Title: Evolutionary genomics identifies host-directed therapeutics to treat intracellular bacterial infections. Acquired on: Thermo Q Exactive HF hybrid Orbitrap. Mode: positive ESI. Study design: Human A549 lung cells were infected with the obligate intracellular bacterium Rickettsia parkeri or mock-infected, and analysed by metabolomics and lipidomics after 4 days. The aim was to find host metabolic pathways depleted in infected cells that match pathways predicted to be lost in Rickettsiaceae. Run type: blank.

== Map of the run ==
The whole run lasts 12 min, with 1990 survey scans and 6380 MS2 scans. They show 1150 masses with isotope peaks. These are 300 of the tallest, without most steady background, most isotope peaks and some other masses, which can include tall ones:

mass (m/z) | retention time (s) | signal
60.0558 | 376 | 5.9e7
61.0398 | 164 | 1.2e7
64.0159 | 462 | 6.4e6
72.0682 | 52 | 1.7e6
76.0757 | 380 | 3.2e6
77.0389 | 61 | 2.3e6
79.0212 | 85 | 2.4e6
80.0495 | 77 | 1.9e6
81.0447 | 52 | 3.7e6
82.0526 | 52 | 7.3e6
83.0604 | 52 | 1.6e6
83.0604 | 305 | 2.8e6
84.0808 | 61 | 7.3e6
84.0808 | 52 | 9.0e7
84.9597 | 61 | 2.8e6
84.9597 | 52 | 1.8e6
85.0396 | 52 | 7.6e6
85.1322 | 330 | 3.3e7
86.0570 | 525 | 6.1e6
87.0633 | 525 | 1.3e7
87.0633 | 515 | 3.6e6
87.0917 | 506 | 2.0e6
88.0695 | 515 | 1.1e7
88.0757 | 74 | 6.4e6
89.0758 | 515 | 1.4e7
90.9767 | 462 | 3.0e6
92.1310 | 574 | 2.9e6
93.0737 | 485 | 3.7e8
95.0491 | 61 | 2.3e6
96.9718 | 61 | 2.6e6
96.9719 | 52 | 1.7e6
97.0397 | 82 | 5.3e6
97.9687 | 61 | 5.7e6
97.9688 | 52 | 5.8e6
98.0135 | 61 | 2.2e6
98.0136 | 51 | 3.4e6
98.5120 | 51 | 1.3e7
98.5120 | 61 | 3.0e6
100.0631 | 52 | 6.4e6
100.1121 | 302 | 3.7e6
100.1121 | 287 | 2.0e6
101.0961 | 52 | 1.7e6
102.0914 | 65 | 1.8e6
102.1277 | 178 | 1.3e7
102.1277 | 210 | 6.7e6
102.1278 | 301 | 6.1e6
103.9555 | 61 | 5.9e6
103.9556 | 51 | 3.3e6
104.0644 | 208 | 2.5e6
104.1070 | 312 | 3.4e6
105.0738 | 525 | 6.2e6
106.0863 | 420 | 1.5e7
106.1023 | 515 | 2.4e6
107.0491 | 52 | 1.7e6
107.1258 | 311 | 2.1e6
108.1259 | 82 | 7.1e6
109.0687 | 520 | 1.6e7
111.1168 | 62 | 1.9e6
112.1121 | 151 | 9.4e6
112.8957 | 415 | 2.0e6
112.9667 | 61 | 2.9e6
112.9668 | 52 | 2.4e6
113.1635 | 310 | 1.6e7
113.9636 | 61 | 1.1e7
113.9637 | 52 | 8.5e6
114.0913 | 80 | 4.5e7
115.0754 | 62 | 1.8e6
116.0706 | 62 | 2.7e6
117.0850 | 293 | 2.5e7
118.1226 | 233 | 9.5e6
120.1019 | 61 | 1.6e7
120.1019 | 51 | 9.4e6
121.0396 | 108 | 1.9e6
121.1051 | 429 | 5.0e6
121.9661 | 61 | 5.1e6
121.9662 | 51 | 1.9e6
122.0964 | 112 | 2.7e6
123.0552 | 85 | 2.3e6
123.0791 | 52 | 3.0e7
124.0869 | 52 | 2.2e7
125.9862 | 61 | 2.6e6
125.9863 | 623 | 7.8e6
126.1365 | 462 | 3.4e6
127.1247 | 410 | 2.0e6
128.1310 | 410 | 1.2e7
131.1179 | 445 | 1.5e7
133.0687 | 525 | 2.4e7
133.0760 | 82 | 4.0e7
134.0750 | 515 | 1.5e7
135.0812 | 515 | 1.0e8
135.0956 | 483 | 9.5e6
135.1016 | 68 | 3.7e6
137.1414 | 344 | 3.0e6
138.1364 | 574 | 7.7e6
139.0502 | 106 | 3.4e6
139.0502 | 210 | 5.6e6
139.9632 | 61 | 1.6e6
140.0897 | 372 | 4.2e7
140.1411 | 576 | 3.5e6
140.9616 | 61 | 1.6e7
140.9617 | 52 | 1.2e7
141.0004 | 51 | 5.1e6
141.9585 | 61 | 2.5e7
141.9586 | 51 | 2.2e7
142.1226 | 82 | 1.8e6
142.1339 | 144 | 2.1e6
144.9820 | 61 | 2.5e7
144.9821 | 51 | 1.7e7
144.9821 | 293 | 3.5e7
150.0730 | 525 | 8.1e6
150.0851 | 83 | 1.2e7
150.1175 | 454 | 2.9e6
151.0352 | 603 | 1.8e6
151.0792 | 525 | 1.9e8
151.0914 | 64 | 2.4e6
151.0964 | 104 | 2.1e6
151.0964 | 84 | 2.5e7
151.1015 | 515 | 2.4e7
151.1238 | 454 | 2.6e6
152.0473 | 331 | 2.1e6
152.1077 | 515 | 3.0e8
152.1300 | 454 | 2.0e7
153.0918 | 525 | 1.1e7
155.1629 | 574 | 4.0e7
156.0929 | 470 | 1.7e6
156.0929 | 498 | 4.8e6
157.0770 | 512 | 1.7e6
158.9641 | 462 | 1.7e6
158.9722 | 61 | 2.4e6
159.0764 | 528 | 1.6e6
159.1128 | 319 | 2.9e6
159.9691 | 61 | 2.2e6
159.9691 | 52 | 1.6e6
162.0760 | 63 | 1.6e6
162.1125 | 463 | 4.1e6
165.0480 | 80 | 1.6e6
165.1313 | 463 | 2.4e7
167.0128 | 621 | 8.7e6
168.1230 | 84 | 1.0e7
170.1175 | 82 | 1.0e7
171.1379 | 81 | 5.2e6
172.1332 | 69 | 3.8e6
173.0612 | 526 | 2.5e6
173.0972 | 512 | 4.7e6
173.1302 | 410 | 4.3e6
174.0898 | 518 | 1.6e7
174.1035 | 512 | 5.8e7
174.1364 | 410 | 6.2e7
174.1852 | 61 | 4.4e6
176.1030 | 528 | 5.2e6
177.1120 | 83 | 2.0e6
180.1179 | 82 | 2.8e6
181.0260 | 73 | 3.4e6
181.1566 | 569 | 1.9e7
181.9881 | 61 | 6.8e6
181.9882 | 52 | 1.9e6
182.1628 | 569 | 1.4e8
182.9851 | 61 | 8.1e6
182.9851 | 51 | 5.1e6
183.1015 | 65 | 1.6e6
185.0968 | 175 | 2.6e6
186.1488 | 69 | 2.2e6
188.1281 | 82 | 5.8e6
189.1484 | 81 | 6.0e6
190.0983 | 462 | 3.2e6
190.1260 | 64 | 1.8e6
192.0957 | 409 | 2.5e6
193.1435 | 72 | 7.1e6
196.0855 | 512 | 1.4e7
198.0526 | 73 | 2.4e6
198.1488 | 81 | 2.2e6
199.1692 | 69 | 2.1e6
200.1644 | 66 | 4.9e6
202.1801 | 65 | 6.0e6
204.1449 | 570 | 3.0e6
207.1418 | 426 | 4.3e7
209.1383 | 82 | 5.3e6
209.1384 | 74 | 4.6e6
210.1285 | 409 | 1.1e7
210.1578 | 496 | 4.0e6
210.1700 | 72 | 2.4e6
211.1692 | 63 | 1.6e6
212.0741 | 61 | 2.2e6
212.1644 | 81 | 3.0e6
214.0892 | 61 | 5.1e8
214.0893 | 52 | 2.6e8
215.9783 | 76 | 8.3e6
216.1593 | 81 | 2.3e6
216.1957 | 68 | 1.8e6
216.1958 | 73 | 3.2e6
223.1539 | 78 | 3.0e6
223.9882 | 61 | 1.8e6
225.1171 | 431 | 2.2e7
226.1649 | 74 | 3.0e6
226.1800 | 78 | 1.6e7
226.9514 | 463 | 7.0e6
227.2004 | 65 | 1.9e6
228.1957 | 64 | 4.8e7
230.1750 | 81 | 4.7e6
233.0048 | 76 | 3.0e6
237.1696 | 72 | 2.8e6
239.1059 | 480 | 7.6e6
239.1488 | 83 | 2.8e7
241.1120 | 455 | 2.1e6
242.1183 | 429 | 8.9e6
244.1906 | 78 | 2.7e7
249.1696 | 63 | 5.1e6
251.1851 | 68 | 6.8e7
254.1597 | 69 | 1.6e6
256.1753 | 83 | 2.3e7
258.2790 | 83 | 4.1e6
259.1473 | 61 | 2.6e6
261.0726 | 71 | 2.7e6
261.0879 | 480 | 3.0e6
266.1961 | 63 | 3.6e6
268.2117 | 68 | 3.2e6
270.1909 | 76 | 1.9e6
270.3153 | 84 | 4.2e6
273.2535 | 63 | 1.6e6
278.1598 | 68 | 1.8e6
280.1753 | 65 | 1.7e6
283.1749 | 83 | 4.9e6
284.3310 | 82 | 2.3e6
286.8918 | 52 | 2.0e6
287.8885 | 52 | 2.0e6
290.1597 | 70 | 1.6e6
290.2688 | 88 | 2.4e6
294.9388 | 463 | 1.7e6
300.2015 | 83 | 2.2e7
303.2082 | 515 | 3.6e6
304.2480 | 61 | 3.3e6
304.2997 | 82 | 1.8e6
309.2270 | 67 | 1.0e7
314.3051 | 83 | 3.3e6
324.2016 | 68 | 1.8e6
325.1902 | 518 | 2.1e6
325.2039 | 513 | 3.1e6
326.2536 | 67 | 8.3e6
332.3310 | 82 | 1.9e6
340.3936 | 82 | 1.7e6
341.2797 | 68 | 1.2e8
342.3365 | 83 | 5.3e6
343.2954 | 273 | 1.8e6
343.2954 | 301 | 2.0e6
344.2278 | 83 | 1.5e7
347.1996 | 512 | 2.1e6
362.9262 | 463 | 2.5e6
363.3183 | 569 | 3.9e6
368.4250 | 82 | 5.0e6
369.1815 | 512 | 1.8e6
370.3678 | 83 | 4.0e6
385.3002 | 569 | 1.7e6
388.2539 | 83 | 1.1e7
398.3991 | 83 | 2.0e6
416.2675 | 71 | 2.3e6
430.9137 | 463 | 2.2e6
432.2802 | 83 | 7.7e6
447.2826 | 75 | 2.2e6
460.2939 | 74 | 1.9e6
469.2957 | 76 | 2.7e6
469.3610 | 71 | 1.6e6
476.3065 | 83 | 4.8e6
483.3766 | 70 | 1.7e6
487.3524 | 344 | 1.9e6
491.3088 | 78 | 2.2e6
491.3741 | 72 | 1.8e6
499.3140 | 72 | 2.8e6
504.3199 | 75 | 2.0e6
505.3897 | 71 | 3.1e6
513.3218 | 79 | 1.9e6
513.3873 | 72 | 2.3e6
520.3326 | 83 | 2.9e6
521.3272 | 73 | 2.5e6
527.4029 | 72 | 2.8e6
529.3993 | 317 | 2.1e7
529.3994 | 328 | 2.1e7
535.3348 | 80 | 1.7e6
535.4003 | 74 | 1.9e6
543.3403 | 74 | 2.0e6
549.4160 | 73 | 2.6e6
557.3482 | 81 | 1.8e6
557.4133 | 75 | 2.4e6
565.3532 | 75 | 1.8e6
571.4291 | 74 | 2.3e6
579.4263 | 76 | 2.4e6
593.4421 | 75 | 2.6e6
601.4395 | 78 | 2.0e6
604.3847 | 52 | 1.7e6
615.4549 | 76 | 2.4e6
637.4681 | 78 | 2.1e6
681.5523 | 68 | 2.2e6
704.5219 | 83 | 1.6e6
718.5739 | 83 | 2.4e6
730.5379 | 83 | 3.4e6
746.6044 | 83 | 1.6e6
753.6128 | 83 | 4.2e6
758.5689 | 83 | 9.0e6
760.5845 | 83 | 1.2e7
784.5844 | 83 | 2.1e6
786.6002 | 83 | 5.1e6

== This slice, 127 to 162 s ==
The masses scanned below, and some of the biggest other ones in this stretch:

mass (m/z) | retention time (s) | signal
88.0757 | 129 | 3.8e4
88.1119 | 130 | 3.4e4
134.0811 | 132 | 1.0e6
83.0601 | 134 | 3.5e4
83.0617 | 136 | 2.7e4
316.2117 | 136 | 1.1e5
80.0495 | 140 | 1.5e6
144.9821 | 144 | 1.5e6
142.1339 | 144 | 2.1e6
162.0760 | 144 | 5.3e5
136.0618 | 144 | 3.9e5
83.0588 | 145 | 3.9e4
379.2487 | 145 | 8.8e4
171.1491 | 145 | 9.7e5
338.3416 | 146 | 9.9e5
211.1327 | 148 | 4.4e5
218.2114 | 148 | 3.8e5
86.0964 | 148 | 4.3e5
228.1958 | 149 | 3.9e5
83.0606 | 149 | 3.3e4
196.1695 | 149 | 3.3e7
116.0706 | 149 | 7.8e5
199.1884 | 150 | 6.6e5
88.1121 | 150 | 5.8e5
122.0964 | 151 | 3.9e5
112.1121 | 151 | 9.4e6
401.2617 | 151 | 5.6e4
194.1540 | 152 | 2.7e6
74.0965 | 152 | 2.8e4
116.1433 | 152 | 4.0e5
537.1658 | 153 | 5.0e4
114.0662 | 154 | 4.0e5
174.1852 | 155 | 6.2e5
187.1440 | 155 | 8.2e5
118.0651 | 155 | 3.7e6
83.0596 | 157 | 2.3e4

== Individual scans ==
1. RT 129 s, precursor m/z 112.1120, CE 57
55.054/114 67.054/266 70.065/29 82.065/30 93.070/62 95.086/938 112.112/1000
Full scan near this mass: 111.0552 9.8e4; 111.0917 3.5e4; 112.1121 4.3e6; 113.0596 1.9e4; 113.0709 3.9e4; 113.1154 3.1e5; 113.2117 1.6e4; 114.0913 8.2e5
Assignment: The ion is C7H14N+.
Assigned peaks: 112.112 = C7H14N+ precursor | 95.086 = C7H11+ (loss of NH3) | 67.054 = C5H7+ (loss of C2H7N) | 55.054 = C4H7+ (loss of C3H7N)

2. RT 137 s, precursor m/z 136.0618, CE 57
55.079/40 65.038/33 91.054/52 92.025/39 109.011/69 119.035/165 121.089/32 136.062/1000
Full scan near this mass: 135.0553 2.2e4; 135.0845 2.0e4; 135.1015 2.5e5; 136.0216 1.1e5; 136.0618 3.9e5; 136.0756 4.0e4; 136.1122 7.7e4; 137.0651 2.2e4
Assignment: The ion is C5H6N5+.

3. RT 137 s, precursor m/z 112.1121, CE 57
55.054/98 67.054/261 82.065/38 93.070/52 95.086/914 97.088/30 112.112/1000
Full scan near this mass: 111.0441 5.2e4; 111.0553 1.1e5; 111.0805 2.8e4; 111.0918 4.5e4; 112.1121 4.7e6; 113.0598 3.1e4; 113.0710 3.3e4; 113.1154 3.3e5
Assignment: The ion is C7H14N+.
Assigned peaks: 112.112 = C7H14N+ precursor | 95.086 = C7H11+ (loss of NH3) | 82.065 = C5H8N+ (loss of C2H6) | 67.054 = C5H7+ (loss of C2H7N) | 55.054 = C4H7+ (loss of C3H7N)

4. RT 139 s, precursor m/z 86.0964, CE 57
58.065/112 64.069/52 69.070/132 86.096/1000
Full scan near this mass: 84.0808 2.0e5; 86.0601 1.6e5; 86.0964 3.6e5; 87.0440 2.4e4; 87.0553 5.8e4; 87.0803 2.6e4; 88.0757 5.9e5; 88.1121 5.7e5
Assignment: The ion is C5H12N+. May be an in-source fragment.
Assigned peaks: 86.096 = C5H12N+ precursor | 69.070 = C5H9+ (loss of NH3) | 58.065 = C3H8N+ (loss of C2H4)

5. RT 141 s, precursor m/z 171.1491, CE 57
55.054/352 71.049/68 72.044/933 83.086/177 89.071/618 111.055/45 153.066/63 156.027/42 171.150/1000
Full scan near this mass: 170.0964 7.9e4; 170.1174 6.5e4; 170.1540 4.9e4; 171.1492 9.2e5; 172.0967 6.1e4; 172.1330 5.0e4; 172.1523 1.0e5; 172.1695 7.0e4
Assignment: Ion C9H19N2O+, likely [M+H]+ of C9H18N2O; structure open.
Chance of each structure for C9H18N2O [M+H]+: 3-Cyclohexyl-1,1-dimethylurea, CN(C)C(=O)NC1CCCCC1 (27%) | other (73%)
Assigned peaks: 171.150 = C9H19N2O+ precursor | 89.071 = C3H9N2O+ (loss of C6H10) | 83.086 = C6H11+ (loss of C3H8N2O) | 72.044 = C3H6NO+ (loss of C6H13N) | 71.049 = C4H7O+ (loss of C5H12N2) | 55.054 = C4H7+ (loss of C5H12N2O)

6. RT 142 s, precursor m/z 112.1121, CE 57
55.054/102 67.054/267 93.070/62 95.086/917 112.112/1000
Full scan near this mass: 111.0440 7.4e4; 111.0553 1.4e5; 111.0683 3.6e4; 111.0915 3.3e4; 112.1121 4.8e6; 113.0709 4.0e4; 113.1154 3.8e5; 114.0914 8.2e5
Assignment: The ion is C7H14N+.
Assigned peaks: 112.112 = C7H14N+ precursor | 95.086 = C7H11+ (loss of NH3) | 67.054 = C5H7+ (loss of C2H7N) | 55.054 = C4H7+ (loss of C3H7N)

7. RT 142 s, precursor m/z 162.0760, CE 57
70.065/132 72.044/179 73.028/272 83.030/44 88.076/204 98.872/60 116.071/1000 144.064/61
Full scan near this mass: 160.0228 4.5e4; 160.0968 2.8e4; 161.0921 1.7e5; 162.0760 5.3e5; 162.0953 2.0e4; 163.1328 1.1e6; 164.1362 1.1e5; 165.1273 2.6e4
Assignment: Ion C6H12NO4+, likely [M+H]+ of C6H11NO4; structure open. Class: Carboxylic acids and derivatives.
Assigned peaks: 116.071 = C5H10NO2+ (loss of CH2O2) | 88.076 = C4H10NO+ (loss of C2H2O3) | 73.028 = C3H5O2+ (loss of C3H7NO2) | 72.044 = C3H6NO+ (loss of C3H6O3) | 70.065 = C4H8N+ (loss of C2H4O4)

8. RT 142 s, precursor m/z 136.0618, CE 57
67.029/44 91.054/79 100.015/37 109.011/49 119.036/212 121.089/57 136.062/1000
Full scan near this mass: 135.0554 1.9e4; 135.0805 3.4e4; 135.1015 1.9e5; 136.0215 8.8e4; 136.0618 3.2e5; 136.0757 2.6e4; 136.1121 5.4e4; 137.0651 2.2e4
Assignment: The ion is C5H6N5+.
Assigned peaks: 136.062 = C5H6N5+ precursor | 119.036 = C5H3N4+ (loss of NH3) | 67.029 = C3H3N2+ (loss of C2H3N3)

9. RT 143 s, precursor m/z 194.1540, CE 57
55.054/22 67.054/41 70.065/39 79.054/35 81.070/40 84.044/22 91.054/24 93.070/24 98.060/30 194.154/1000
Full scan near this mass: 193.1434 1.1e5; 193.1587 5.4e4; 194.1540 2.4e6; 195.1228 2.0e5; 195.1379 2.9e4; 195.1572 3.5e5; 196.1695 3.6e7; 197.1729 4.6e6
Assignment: Ion C12H20NO+, likely [M+H]+ of C12H19NO; structure open.
Chance of each structure for C12H19NO [M+H]+: 1-azatricyclo[7.3.1.05,13]tridecan-2-one, O=C1CCC2CCCC3CCCN1C32 (15%) | 4-methyl-9-azatricyclo[7.3.0.03,5]dodecan-8-one, CC1C2CCC(=O)N3CCCC3CC12 (6%) | C=CCC1CCCC(=O)N2CCCC12 (5%) | other (74%)
Assigned peaks: 194.154 = C12H20NO+ precursor | 98.060 = C5H8NO+ (loss of C7H12) | 93.070 = C7H9+ (loss of C5H11NO) | 91.054 = C7H7+ (loss of C5H13NO) | 84.044 = C4H6NO+ (loss of C8H14) | 81.070 = C6H9+ (loss of C6H11NO) | 79.054 = C6H7+ (loss of C6H13NO) | 70.065 = C4H8N+ (loss of C8H12O) | 67.054 = C5H7+ (loss of C7H13NO) | 55.054 = C4H7+ (loss of C8H13NO)

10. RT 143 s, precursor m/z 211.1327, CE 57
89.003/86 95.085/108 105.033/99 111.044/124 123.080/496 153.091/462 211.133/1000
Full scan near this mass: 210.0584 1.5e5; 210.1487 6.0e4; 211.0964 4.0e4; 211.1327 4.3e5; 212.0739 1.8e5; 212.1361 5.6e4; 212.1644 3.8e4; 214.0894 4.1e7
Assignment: The ion is C12H19O3+.
Assigned peaks: 211.133 = C12H19O3+ precursor | 153.091 = C9H13O2+ (loss of C3H6O) | 123.080 = C8H11O+ (loss of C4H8O2) | 111.044 = C6H7O2+ (loss of C6H12O) | 105.033 = C7H5O+ | 95.085 = C7H11+ (loss of C5H8O3)

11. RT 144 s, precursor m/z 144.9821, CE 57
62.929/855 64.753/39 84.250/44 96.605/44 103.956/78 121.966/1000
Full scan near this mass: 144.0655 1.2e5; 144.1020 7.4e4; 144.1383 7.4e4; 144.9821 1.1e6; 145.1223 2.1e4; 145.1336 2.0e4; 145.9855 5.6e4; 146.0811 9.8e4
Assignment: Reads as inorganic or metal-containing ion.

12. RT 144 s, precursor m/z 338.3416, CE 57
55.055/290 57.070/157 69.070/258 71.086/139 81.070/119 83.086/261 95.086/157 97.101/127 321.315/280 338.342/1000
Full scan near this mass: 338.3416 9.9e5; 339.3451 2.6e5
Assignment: [M+H]+ of C22H43NO. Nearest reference: FA 22:1 amide; the fit is partial. The chain is known only by its carbons and double bonds.
Assigned peaks: 338.342 = C22H44NO+ precursor | 321.315 = C22H41O+ (loss of NH3) | 97.101 = C7H13+ | 95.086 = C7H11+ | 83.086 = C6H11+ | 81.070 = C6H9+ | 71.086 = C5H11+ | 69.070 = C5H9+ | 57.070 = C4H9+ | 55.055 = C4H7+

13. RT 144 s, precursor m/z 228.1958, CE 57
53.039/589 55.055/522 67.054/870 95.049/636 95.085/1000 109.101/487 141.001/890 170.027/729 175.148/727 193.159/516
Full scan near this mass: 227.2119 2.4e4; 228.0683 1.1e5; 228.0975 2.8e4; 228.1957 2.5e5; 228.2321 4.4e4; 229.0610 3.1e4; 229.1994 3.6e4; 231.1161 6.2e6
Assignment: The ion is C13H26NO2+.
Assigned peaks: 193.159 = C13H21O+ (loss of H2O + NH3) | 175.148 = C13H19+ (loss of 2 H2O + NH3) | 109.101 = C8H13+ (loss of C5H13NO2) | 95.085 = C7H11+ (loss of C6H15NO2) | 95.049 = C6H7O+ | 67.054 = C5H7+ (loss of C8H19NO2) | 55.055 = C4H7+ (loss of C9H19NO2) | 53.039 = C4H5+ (loss of C9H21NO2)

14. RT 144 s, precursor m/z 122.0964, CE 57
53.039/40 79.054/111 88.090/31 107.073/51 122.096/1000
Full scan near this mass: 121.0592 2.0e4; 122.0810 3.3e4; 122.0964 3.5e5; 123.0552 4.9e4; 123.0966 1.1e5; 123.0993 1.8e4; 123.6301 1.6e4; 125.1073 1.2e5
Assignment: Ion C8H12N+, likely [M+H]+ of C8H11N; structure open.
Assigned peaks: 122.096 = C8H12N+ precursor | 107.073 = C7H9N+• | 79.054 = C6H7+ (loss of C2H5N) | 53.039 = C4H5+ (loss of C4H7N)

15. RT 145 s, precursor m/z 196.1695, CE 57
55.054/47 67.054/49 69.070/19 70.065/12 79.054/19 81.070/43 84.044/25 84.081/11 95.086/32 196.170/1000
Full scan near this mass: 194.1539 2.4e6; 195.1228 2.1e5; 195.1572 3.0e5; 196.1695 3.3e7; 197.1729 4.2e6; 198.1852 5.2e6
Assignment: Ion C12H22NO+, likely [M+H]+ of C12H21NO; structure open.
Chance of each structure for C12H21NO [M+H]+: 5-[(E)-oct-1-enyl]pyrrolidin-2-one, CCCCCCC=CC1CCC(=O)N1 (17%) | other (83%)
Assigned peaks: 196.170 = C12H22NO+ precursor | 95.086 = C7H11+ (loss of C5H11NO) | 84.081 = C5H10N+ (loss of C7H12O) | 84.044 = C4H6NO+ (loss of C8H16) | 81.070 = C6H9+ (loss of C6H13NO) | 79.054 = C6H7+ (loss of C6H15NO) | 70.065 = C4H8N+ (loss of C8H14O) | 69.070 = C5H9+ (loss of C7H13NO) | 67.054 = C5H7+ (loss of C7H15NO) | 55.054 = C4H7+ (loss of C8H15NO)

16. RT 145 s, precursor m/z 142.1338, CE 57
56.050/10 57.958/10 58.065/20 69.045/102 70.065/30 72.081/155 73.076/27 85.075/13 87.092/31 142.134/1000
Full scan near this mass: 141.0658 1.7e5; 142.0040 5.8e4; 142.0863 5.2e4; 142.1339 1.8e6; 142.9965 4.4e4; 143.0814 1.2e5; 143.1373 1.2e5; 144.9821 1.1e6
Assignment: Ion C7H16N3+, likely [M+H]+ of C7H15N3; structure open.
Assigned peaks: 142.134 = C7H16N3+ precursor | 87.092 = C4H11N2+ (loss of C3H5N) | 85.075 = C4H9N2+ (loss of C3H7N) | 73.076 = C3H9N2+ (loss of C4H7N) | 72.081 = C4H10N+ (loss of C3H6N2) | 70.065 = C4H8N+ (loss of C3H8N2) | 69.045 = C3H5N2+ (loss of C4H11N) | 58.065 = C3H8N+ (loss of C4H8N2) | 56.050 = C3H6N+ (loss of C4H10N2)

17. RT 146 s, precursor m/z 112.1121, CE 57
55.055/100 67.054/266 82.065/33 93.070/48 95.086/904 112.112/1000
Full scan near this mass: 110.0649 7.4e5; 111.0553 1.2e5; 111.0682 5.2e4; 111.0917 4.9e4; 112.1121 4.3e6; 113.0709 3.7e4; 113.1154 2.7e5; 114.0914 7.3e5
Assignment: The ion is C7H14N+.
Assigned peaks: 112.112 = C7H14N+ precursor | 95.086 = C7H11+ (loss of NH3) | 67.054 = C5H7+ (loss of C2H7N) | 55.055 = C4H7+ (loss of C3H7N)

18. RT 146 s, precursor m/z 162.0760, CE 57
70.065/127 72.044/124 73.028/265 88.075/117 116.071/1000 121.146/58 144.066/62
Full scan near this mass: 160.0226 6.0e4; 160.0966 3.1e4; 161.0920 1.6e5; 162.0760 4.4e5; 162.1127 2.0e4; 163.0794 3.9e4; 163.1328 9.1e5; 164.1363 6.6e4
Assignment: Ion C6H12NO4+, likely [M+H]+ of C6H11NO4; structure open.
Assigned peaks: 144.066 = C6H10NO3+ (loss of H2O) | 116.071 = C5H10NO2+ (loss of CH2O2) | 88.075 = C4H10NO+ (loss of C2H2O3) | 73.028 = C3H5O2+ (loss of C3H7NO2) | 72.044 = C3H6NO+ (loss of C3H6O3) | 70.065 = C4H8N+ (loss of C2H4O4)

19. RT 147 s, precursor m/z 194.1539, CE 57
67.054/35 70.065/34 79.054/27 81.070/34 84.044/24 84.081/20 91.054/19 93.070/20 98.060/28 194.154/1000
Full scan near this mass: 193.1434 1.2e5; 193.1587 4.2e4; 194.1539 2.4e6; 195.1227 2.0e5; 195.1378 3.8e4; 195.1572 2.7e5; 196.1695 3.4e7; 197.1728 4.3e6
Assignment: Ion C12H20NO+, likely [M+H]+ of C12H19NO; structure open.
Chance of each structure for C12H19NO [M+H]+: 1-azatricyclo[7.3.1.05,13]tridecan-2-one, O=C1CCC2CCCC3CCCN1C32 (15%) | 4-methyl-9-azatricyclo[7.3.0.03,5]dodecan-8-one, CC1C2CCC(=O)N3CCCC3CC12 (6%) | C=CCC1CCCC(=O)N2CCCC12 (5%) | other (74%)
Assigned peaks: 194.154 = C12H20NO+ precursor | 98.060 = C5H8NO+ (loss of C7H12) | 93.070 = C7H9+ (loss of C5H11NO) | 91.054 = C7H7+ (loss of C5H13NO) | 84.081 = C5H10N+ (loss of C7H10O) | 84.044 = C4H6NO+ (loss of C8H14) | 81.070 = C6H9+ (loss of C6H11NO) | 79.054 = C6H7+ (loss of C6H13NO) | 70.065 = C4H8N+ (loss of C8H12O) | 67.054 = C5H7+ (loss of C7H13NO)

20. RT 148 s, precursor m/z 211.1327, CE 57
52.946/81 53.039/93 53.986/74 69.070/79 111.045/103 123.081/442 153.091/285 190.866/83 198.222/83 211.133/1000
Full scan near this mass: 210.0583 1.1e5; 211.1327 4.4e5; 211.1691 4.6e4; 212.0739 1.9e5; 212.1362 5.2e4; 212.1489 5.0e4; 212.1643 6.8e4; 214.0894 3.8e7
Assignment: The ion is C12H19O3+.
Chance of each structure for C12H18O3 [M+H]+: 1-(2,2-dimethyl-1,3-dioxolan-4-yl)hept-2-yn-1-one, CCCCC#CC(=O)C1COC(C)(C)O1 (5%) | C=CCOCC1C2CCC3(OCCO3)C21 (3%) | CCc1ccc(C(C)C(O)CC)oc1=O (in silico) (3%) | other (89%)
Assigned peaks: 211.133 = C12H19O3+ precursor | 153.091 = C9H13O2+ (loss of C3H6O) | 123.081 = C8H11O+ (loss of C4H8O2) | 111.045 = C6H7O2+ (loss of C6H12O) | 69.070 = C5H9+ (loss of C7H10O3) | 53.039 = C4H5+ (loss of C8H14O3)

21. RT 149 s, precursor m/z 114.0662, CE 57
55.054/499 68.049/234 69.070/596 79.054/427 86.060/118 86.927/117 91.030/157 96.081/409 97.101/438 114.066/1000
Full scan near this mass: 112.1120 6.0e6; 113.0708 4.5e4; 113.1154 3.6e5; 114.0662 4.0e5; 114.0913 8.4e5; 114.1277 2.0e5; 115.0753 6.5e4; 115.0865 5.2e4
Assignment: Best ion formula, uncertain: C4H8N3O+. The spectrum may be mixed.

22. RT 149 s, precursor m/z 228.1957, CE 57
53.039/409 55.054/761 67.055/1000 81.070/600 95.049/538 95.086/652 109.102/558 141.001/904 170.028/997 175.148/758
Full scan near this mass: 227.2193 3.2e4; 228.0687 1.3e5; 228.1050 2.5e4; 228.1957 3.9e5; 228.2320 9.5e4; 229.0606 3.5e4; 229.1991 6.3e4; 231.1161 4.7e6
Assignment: The ion is C13H26NO2+.
Assigned peaks: 175.148 = C13H19+ (loss of 2 H2O + NH3) | 109.102 = C8H13+ (loss of C5H13NO2) | 95.086 = C7H11+ (loss of C6H15NO2) | 95.049 = C6H7O+ | 81.070 = C6H9+ (loss of C7H17NO2) | 67.055 = C5H7+ (loss of C8H19NO2) | 55.054 = C4H7+ (loss of C9H19NO2) | 53.039 = C4H5+ (loss of C9H21NO2)

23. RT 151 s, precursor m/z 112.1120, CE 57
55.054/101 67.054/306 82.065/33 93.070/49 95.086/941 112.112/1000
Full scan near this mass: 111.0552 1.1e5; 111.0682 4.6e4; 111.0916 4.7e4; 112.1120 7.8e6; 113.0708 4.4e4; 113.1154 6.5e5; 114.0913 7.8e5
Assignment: The ion is C7H14N+.
Assigned peaks: 112.112 = C7H14N+ precursor | 95.086 = C7H11+ (loss of NH3) | 67.054 = C5H7+ (loss of C2H7N) | 55.054 = C4H7+ (loss of C3H7N)

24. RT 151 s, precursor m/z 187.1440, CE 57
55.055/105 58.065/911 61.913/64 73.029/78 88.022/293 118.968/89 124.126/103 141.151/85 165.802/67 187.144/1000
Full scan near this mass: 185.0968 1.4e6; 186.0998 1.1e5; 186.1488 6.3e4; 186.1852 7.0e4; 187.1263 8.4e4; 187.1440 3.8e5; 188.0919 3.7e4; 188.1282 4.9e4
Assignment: Ion C9H19N2O2+, likely [M+H]+ of C9H18N2O2; structure open.
Assigned peaks: 187.144 = C9H19N2O2+ precursor | 73.029 = C3H5O2+ (loss of C6H14N2) | 58.065 = C3H8N+ (loss of C6H11NO2) | 55.055 = C4H7+ (loss of C5H12N2O2)

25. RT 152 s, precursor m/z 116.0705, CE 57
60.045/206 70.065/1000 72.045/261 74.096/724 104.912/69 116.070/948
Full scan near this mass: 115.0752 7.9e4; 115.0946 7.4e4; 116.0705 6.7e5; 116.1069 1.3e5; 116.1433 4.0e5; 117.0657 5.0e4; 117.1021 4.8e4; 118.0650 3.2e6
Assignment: Ion C5H10NO2+, likely [M+H]+ of C5H9NO2; structure open.
Chance of each structure for C5H9NO2 [M+H]+: Proline, O=C(O)C1CCCN1 (21%) | other (79%)
Assigned peaks: 116.070 = C5H10NO2+ precursor | 72.045 = C3H6NO+ (loss of C2H4O) | 70.065 = C4H8N+ (loss of CH2O2) | 60.045 = C2H6NO+ (loss of C3H4O)

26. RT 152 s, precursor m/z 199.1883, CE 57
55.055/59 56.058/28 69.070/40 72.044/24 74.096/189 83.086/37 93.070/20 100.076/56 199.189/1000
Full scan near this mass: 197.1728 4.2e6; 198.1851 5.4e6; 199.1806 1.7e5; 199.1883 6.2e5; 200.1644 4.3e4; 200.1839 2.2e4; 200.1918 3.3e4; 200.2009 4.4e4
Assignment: Best ion formula, uncertain: C12H24NO+. What was isolated is the M+1 isotope of that ion.

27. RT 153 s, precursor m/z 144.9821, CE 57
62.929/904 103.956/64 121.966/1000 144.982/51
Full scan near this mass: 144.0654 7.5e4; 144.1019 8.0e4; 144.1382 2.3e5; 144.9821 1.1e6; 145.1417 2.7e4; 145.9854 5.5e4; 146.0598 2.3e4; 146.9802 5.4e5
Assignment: Reads as inorganic or metal-containing ion.

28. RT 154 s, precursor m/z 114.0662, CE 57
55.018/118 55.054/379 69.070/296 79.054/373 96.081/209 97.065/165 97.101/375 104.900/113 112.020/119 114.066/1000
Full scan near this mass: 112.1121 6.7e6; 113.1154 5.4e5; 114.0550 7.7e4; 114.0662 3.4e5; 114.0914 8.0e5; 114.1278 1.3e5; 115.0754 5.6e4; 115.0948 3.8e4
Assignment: Best ion formula, uncertain: C4H8N3O+. The spectrum may be mixed.

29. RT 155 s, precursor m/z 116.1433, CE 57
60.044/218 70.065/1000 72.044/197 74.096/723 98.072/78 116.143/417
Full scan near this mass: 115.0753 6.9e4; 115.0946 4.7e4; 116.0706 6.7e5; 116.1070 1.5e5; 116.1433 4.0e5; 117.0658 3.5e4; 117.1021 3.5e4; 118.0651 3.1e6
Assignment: Ion C7H18N+, likely [M+H]+ of C7H17N; structure open. The spectrum may be mixed.

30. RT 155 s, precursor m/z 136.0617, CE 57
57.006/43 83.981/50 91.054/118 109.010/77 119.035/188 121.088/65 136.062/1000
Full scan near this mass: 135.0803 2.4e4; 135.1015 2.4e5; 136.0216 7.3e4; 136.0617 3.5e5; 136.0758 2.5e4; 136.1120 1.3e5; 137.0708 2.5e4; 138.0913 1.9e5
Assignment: The ion is C5H6N5+. A better scan would help confirm this.

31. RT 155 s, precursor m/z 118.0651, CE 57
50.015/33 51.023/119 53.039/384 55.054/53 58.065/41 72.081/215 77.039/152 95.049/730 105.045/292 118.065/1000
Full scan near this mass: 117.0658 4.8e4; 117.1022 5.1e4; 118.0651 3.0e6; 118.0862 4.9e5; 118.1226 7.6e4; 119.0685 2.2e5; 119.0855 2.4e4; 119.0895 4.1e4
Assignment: The ion is C8H8N+.

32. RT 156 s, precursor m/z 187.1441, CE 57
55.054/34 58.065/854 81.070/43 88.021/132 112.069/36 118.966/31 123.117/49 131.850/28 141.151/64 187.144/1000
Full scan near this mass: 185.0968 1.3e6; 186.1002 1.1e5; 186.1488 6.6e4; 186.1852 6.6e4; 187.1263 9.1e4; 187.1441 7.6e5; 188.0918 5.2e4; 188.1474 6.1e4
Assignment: [M+H]+ of C9H18N2O2; best candidate, uncertain: 2,2,6,6-tetramethyl-4-nitropiperidine, CC1(C)CC([N+](=O)[O-])CC(C)(C)N1.
Chance of each structure for C9H18N2O2 [M+H]+: 2,2,6,6-tetramethyl-4-nitropiperidine, CC1(C)CC([N+](=O)[O-])CC(C)(C)N1 (59%) | other (41%)
Assigned peaks: 187.144 = C9H19N2O2+ precursor | 81.070 = C6H9+ (loss of C3H10N2O2) | 58.065 = C3H8N+ (loss of C6H11NO2)

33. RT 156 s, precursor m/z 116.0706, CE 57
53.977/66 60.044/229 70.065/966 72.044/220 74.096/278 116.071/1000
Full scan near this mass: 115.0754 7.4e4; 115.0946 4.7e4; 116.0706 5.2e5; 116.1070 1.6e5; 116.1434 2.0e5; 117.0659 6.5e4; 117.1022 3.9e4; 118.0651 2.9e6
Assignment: [M+H]+ of C5H9NO2; a weak lead is Proline, O=C(O)C1CCCN1 or something close to it.
Chance of each structure for C5H9NO2 [M+H]+: Proline, O=C(O)C1CCCN1 (21%) | other (79%)
Assigned peaks: 116.071 = C5H10NO2+ precursor | 72.044 = C3H6NO+ (loss of C2H4O) | 70.065 = C4H8N+ (loss of CH2O2) | 60.044 = C2H6NO+ (loss of C3H4O)

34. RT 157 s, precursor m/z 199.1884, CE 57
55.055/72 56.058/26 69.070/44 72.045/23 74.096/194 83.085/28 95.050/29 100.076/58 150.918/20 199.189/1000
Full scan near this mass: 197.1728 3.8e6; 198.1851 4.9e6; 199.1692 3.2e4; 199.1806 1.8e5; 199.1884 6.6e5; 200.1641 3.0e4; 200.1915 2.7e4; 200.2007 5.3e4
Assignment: [M+H]+ of C12H23NO; best candidate, uncertain: Azacyclotridecan-2-one, O=C1CCCCCCCCCCCN1. What was isolated is the M+1 isotope of that ion.

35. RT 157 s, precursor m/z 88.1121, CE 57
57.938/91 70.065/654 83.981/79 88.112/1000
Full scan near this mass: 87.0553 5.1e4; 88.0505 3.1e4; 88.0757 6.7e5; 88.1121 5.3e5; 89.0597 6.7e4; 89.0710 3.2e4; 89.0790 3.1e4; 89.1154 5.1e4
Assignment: The ion is C5H14N+. The spectrum may be mixed.

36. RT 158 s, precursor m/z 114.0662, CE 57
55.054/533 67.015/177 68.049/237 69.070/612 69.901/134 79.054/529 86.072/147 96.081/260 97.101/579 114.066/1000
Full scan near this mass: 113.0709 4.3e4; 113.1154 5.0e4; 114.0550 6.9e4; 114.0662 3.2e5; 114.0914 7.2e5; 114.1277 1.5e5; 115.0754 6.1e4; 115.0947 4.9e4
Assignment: Best ion formula, uncertain: C4H8N3O+. The spectrum may be mixed.

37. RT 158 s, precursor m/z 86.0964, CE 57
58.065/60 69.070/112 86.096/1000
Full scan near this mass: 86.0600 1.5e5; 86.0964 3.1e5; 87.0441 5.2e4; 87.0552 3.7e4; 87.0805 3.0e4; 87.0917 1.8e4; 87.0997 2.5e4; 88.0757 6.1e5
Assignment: Ion C5H12N+, likely [M+H]+ of C5H11N; structure open.
Assigned peaks: 86.096 = C5H12N+ precursor | 69.070 = C5H9+ (loss of NH3) | 58.065 = C3H8N+ (loss of C2H4)

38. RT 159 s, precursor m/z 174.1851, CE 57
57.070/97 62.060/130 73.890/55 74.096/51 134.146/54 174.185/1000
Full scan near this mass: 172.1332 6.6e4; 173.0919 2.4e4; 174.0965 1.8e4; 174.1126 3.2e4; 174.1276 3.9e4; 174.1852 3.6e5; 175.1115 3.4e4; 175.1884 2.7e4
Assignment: Ion C10H24NO+, likely [M+H]+ of C10H23NO; structure open.
Chance of each structure for C10H23NO [M+H]+: 2-(dibutylamino)ethanol, CCCCN(CCO)CCCC (41%) | other (59%)
Assigned peaks: 174.185 = C10H24NO+ precursor | 74.096 = C4H12N+ (loss of C6H12O) | 62.060 = C2H8NO+ (loss of C8H16) | 57.070 = C4H9+ (loss of C6H15NO)

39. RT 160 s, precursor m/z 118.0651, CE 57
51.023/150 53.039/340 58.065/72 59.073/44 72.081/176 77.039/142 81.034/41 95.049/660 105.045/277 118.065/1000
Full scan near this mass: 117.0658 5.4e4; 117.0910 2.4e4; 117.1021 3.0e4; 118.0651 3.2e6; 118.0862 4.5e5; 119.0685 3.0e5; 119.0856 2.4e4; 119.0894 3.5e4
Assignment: The ion is C8H8N+.

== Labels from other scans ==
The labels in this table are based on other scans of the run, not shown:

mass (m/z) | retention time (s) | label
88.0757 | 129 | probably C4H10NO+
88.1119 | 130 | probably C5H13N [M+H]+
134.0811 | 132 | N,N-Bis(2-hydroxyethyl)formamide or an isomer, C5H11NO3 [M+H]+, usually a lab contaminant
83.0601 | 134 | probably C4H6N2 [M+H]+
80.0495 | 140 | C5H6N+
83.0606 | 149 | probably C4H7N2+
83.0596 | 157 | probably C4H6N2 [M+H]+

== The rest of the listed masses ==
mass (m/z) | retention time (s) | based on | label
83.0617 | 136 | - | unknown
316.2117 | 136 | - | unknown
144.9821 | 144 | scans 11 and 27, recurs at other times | probably an inorganic or metal-containing ion (perhaps background, or a peak's tail)
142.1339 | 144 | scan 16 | probably C7H15N3 [M+H]+
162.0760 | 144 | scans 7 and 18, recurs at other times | probably C6H11NO4 [M+H]+ (perhaps background, or a peak's tail)
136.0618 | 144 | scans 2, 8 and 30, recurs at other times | probably C5H6N5+ (perhaps background, or a peak's tail)
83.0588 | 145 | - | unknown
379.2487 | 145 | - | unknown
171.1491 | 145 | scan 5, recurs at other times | probably C9H18N2O [M+H]+ (perhaps background, or a peak's tail)
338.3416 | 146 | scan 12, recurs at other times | tentatively FA 22:1 amide or an isomer, C22H43NO [M+H]+, usually a lab contaminant (perhaps background, or a peak's tail)
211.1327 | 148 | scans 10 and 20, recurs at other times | C12H19O3+ (perhaps background, or a peak's tail)
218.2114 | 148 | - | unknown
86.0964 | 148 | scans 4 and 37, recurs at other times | probably C5H11N [M+H]+ (perhaps background, or a peak's tail)
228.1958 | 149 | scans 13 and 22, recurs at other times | C13H26NO2+ (perhaps background, or a peak's tail)
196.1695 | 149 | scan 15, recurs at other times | probably C12H21NO [M+H]+ (perhaps background, or a peak's tail)
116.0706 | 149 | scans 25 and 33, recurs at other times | tentatively Proline or an isomer, C5H9NO2 [M+H]+ (perhaps background, or a peak's tail)
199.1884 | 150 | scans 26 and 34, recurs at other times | perhaps an isotope peak of C12H24NO+ (perhaps background, or a peak's tail)
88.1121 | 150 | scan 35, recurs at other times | probably C5H14N+ (the spectrum may be mixed) (perhaps background, or a peak's tail)
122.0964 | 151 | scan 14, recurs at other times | probably C8H11N [M+H]+ (perhaps background, or a peak's tail)
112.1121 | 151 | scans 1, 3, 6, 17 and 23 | C7H14N+
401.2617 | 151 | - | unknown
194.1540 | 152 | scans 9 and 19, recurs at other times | probably C12H19NO [M+H]+ (perhaps background, or a peak's tail)
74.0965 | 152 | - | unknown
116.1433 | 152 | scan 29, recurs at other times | probably C7H17N [M+H]+ (the spectrum may be mixed) (perhaps background, or a peak's tail)
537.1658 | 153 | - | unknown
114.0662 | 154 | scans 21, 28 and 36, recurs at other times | tentatively C4H8N3O+ (the spectrum may be mixed) (perhaps background, or a peak's tail)
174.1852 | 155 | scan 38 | probably C10H23NO [M+H]+
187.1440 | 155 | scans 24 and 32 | tentatively 2,2,6,6-tetramethyl-4-nitropiperidine, C9H18N2O2 [M+H]+, usually a lab contaminant
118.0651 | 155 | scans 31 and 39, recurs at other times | probably C8H8N+ (perhaps background, or a peak's tail)